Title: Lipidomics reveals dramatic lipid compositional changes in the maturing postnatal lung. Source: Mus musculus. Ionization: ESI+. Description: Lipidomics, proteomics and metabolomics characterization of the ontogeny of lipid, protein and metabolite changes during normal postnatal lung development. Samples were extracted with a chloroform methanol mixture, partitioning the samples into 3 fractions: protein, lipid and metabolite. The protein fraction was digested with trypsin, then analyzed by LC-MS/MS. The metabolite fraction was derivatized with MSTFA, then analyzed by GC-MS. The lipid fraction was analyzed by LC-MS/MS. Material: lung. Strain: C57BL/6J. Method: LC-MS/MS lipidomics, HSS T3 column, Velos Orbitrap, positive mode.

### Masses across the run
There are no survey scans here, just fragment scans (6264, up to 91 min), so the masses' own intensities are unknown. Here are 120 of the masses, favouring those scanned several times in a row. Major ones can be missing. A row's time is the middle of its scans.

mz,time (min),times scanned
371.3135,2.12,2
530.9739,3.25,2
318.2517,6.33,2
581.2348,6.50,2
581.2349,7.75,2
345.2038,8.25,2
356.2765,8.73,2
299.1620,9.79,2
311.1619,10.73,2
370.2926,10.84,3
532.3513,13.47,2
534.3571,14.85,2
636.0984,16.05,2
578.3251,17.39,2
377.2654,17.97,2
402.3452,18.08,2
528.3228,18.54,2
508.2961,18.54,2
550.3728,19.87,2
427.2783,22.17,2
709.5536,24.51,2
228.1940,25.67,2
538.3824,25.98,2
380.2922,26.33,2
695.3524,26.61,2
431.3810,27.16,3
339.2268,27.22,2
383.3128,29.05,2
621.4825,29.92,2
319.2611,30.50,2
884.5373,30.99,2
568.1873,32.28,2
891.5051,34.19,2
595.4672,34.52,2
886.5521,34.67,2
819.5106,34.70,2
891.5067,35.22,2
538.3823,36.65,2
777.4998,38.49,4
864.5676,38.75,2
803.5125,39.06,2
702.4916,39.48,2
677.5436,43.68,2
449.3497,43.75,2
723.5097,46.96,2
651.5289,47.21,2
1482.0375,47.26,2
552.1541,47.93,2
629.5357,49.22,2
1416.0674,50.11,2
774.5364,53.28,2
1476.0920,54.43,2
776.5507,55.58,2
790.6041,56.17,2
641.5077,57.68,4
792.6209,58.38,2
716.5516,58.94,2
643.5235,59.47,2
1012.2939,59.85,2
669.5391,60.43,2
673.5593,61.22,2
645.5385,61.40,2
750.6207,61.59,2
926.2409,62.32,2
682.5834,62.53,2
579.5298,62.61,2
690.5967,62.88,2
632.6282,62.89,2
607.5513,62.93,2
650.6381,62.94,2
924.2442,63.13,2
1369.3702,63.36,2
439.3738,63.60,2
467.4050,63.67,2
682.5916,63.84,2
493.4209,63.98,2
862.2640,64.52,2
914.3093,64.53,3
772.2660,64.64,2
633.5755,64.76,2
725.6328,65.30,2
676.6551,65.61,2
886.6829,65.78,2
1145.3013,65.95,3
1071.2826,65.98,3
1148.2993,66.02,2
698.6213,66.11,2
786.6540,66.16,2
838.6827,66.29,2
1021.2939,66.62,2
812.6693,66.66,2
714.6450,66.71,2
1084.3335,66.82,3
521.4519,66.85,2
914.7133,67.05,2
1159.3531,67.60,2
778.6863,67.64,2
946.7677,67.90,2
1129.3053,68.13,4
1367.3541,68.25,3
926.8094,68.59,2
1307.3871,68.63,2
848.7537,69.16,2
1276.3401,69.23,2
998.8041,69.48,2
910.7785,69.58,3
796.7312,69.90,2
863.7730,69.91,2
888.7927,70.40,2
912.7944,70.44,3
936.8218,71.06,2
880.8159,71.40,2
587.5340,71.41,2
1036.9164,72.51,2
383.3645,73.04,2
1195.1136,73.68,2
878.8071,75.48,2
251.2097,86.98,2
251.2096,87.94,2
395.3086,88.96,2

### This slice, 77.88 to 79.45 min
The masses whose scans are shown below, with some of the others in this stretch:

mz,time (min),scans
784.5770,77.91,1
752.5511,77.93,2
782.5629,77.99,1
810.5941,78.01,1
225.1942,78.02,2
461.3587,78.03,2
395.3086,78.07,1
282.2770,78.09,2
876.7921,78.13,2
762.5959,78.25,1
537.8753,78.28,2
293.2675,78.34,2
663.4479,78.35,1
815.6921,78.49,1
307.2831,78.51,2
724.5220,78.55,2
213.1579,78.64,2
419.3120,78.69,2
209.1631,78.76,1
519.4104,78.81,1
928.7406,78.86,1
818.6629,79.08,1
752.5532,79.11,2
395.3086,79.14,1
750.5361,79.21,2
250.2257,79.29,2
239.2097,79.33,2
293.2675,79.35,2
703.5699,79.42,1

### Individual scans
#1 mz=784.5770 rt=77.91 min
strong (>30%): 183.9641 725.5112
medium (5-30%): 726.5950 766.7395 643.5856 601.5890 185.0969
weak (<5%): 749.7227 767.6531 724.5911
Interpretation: Tentative composition C42H84NNaO8P+. This ion alone may not settle the call.
Peaks: 601.5890 = C41H77O2+; 183.9641 = C2H3NO7P+

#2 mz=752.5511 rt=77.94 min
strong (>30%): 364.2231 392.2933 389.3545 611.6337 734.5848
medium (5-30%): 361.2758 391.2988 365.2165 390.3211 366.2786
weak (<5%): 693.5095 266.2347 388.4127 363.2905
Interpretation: Tentative composition C43H79NO7P+. Likely class: Glycerophospholipids.
Peaks: 392.2933 = C27H38NO+; 391.2988 = C28H39O+; 366.2786 = C25H36NO+; 364.2231 = C17H35NO5P+; 361.2758 = C26H35N+•

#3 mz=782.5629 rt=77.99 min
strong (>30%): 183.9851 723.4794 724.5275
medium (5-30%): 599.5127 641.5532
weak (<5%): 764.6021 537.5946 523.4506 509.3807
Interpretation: Tentative composition C44H81NO8P+. A better scan would help confirm this.

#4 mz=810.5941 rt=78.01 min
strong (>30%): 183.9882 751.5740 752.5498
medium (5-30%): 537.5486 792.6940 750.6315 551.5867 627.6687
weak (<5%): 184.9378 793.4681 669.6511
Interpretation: Tentative composition C46H85NO8P+.

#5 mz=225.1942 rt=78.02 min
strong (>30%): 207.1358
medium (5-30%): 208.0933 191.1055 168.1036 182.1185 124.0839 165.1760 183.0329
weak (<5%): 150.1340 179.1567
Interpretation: Tentative composition C13H25N2O+. Much of the strong signal is not assigned to this ion.

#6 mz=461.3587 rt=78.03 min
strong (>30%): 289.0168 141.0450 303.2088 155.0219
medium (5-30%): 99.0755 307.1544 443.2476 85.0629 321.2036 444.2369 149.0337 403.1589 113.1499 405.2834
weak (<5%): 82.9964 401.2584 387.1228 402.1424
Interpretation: Tentative composition C29H49O4+. A better scan would help confirm this. Much of the strong signal is not assigned to this ion.

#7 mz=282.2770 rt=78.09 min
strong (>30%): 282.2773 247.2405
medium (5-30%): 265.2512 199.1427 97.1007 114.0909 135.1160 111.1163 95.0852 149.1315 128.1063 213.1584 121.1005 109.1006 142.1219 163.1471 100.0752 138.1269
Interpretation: A weak lead: FA 18:1 amide, C18H35NO, [M+H]+.
Peaks: 282.2773 = C18H36NO+ (precursor); 265.2512 = C18H33O+ (loss of NH3); 247.2405 = C18H31+ (loss of H2O + NH3); 149.1315 = C11H17+; 142.1219 = C8H16NO+; 138.1269 = C9H16N+; 135.1160 = C10H15+; 128.1063 = C7H14NO+; 121.1005 = C9H13+; 114.0909 = C6H12NO+; 111.1163 = C8H15+; 109.1006 = C8H13+; 100.0752 = C5H10NO+; 97.1007 = C7H13+; 95.0852 = C7H11+

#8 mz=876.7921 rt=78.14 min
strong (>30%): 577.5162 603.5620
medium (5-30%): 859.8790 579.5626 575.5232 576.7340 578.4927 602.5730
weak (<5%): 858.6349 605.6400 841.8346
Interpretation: Tentative composition C55H106NO6+.
Peaks: 577.5162 = C37H69O4+

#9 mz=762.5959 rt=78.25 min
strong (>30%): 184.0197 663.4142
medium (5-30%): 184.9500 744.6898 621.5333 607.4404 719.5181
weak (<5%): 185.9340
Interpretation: Tentative composition C42H85NO8P+. A better scan would help confirm this.

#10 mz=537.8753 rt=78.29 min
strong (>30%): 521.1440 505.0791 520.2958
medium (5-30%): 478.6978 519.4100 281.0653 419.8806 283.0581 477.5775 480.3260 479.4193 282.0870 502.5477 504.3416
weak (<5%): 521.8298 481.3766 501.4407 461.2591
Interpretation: Likely inorganic or metal-containing ion. A better scan would help confirm this.

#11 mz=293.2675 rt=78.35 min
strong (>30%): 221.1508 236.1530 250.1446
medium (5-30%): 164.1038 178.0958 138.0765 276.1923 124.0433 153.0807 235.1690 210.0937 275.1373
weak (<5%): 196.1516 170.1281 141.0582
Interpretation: Composition C17H33N4+; not identified further. A better scan would help confirm this. Much of the strong signal is not assigned to this ion.

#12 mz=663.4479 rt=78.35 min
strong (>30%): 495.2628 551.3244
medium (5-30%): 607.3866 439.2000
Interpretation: Likely Tris(2,4-di-tert-butylphenyl)phosphate, CC(C)(C)c1ccc(OP(=O)(Oc2ccc(C(C)(C)C)cc2C(C)(C)C)Oc2ccc(C(C)(C)C)cc2C(C)(C)C)c(C(C)(C)C)c1 or a close isomer (C42H63O4P, [M+H]+). Likely class: Organic phosphoric acids and derivatives.
Candidates for C42H63O4P [M+H]+, with the chance of each: Tris(2,4-di-tert-butylphenyl)phosphate, CC(C)(C)c1ccc(OP(=O)(Oc2ccc(C(C)(C)C)cc2C(C)(C)C)Oc2ccc(C(C)(C)C)cc2C(C)(C)C)c(C(C)(C)C)c1, p=0.40; tris(3,5-ditert-butylphenyl) phosphate, CC(C)(C)c1cc(OP(=O)(Oc2cc(C(C)(C)C)cc(C(C)(C)C)c2)Oc2cc(C(C)(C)C)cc(C(C)(C)C)c2)cc(C(C)(C)C)c1, p=0.04; other, p=0.56
Peaks: 607.3866 = C38H56O4P+ (loss of C4H8); 551.3244 = C34H48O4P+; 495.2628 = C30H40O4P+; 439.2000 = C26H32O4P+

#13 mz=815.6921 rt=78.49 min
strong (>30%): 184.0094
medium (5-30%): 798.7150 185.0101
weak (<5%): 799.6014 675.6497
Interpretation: Tentative composition C47H96N2O6P+. Much of the strong signal is not assigned to this ion.

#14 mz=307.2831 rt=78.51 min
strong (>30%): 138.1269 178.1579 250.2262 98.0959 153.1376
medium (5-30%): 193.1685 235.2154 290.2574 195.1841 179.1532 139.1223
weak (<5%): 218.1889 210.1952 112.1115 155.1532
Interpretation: Likely formula C18H34N4 ([M+H]+, ion C18H35N4+).
Candidates for C18H34N4 [M+H]+, with the chance of each: CC1(C)CC(=NN=C2CC(C)(C)NC(C)(C)C2)CC(C)(C)N1, p=0.22; CCC1CC(=NN=C2CC(C)(C)NC(C)(C)C2)CC(C)(C)N1, p=0.09; other, p=0.69
Peaks: 290.2574 = C18H32N3+ (loss of NH3); 250.2262 = C15H28N3+ (loss of C3H7N); 235.2154 = C15H27N2+ (loss of C3H8N2); 218.1889 = C15H24N+ (loss of C3H11N3); 210.1952 = C12H24N3+ (loss of C6H11N); 195.1841 = C12H23N2+; 193.1685 = C12H21N2+; 179.1532 = C11H19N2+; 178.1579 = C12H20N+; 153.1376 = C9H17N2+; 139.1223 = C8H15N2+; 138.1269 = C9H16N+; 98.0959 = C6H12N+

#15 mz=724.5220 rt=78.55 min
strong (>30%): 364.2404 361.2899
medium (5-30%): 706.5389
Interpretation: Composition C41H75NO7P+; not identified further. A better scan would help confirm this.

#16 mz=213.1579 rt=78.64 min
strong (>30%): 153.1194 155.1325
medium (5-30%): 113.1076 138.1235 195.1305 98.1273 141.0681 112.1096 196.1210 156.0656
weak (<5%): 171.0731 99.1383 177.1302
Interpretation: Composition C11H21N2O2+; not identified further. A better scan would help confirm this. Much of the strong signal is not assigned to this ion.

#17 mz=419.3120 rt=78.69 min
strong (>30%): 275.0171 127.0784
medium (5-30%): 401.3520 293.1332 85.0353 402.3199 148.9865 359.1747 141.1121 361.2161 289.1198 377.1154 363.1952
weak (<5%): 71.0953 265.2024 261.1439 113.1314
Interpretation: Composition C26H43O4+; not identified further. A better scan would help confirm this. Much of the strong signal is not assigned to this ion.

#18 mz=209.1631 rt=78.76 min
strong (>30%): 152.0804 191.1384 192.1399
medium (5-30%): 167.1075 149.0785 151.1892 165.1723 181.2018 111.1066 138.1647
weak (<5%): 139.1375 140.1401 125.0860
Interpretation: Composition C12H21N2O+; not identified further. A better scan would help confirm this. Much of the strong signal is not assigned to this ion.

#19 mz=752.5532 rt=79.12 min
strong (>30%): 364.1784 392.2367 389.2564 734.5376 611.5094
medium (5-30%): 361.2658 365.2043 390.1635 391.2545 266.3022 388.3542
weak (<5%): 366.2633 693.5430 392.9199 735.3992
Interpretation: Tentative composition C43H79NO7P+.

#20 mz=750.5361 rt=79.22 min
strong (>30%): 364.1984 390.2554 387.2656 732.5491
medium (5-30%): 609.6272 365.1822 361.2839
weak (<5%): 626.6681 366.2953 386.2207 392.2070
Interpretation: Composition C43H77NO7P+; not identified further. Likely class: Glycerophospholipids. A better scan would help confirm this.
Peaks: 387.2656 = C28H35O+; 361.2839 = C20H42O3P+

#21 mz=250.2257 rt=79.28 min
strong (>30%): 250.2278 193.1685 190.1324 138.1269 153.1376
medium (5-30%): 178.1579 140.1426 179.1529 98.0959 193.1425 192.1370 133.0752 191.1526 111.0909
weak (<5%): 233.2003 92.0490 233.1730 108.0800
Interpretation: Fragments with one fitting formula: 153.1376 C9H17N2+, 140.1426 C9H18N+, 138.1269 C9H16N+, 111.0909 C6H11N2+, 108.0800 C7H10N+, 98.0959 C6H12N+, 92.0490 C6H6N+. No confident formula. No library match.

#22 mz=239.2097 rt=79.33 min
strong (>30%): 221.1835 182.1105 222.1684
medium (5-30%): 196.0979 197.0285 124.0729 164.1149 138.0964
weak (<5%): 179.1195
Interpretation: Composition C14H27N2O+; not identified further. A better scan would help confirm this. Much of the strong signal is not assigned to this ion.

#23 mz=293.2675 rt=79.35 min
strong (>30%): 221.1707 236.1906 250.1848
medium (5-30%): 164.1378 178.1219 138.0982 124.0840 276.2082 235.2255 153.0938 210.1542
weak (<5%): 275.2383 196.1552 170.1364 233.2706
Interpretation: Composition C17H33N4+; not identified further. A better scan would help confirm this. Much of the strong signal is not assigned to this ion.

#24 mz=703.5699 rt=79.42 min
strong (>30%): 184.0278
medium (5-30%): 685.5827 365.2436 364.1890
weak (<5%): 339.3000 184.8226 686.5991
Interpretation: Formula candidates: C39H80N2O6P+, score 0.21. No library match.

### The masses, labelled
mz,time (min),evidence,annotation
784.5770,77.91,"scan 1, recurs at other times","tentatively C42H84NNaO8P+ (perhaps background, or a peak's tail)"
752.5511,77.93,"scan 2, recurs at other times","tentatively C43H79NO7P+ (perhaps background, or a peak's tail)"
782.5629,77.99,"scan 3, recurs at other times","tentatively C44H81NO8P+ (perhaps background, or a peak's tail)"
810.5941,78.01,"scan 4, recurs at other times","tentatively C46H85NO8P+ (perhaps background, or a peak's tail)"
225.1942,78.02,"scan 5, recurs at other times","tentatively C13H25N2O+ (the spectrum may be mixed) (perhaps background, or a peak's tail)"
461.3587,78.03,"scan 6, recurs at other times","tentatively C29H49O4+ (the spectrum may be mixed) (perhaps background, or a peak's tail)"
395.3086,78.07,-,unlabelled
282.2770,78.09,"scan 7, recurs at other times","tentatively FA 18:1 amide, C18H35NO [M+H]+, usually a lab contaminant (perhaps background, or a peak's tail)"
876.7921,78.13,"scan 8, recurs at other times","tentatively C55H106NO6+ (perhaps background, or a peak's tail)"
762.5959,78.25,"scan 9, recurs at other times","tentatively C42H85NO8P+ (perhaps background, or a peak's tail)"
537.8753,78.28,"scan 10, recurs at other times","probably an inorganic or metal-containing ion (perhaps background, or a peak's tail)"
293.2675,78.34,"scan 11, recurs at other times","probably C17H33N4+ (the spectrum may be mixed) (perhaps background, or a peak's tail)"
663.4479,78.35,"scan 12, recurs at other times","likely Tris(2,4-di-tert-butylphenyl)phosphate or an isomer, C42H63O4P [M+H]+, usually a lab contaminant (perhaps background, or a peak's tail)"
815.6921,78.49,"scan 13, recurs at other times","tentatively C47H96N2O6P+ (the spectrum may be mixed) (perhaps background, or a peak's tail)"
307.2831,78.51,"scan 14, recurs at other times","probably C18H34N4 [M+H]+ (perhaps background, or a peak's tail)"
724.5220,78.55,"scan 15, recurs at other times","probably C41H75NO7P+ (perhaps background, or a peak's tail)"
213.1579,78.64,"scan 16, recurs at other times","probably C11H21N2O2+ (the spectrum may be mixed) (perhaps background, or a peak's tail)"
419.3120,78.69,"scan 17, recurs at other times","probably C26H43O4+ (the spectrum may be mixed) (perhaps background, or a peak's tail)"
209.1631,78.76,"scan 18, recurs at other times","probably C12H21N2O+ (the spectrum may be mixed) (perhaps background, or a peak's tail)"
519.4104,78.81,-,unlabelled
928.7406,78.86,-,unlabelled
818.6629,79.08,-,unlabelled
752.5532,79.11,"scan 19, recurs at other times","tentatively C43H79NO7P+ (perhaps background, or a peak's tail)"
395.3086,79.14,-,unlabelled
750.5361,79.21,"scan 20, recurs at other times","probably C43H77NO7P+ (perhaps background, or a peak's tail)"
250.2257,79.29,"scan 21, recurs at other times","unlabelled (perhaps background, or a peak's tail)"
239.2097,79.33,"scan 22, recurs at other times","probably C14H27N2O+ (the spectrum may be mixed) (perhaps background, or a peak's tail)"
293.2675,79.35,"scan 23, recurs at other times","probably C17H33N4+ (the spectrum may be mixed) (perhaps background, or a peak's tail)"
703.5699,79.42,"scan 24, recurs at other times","unlabelled (perhaps background, or a peak's tail)"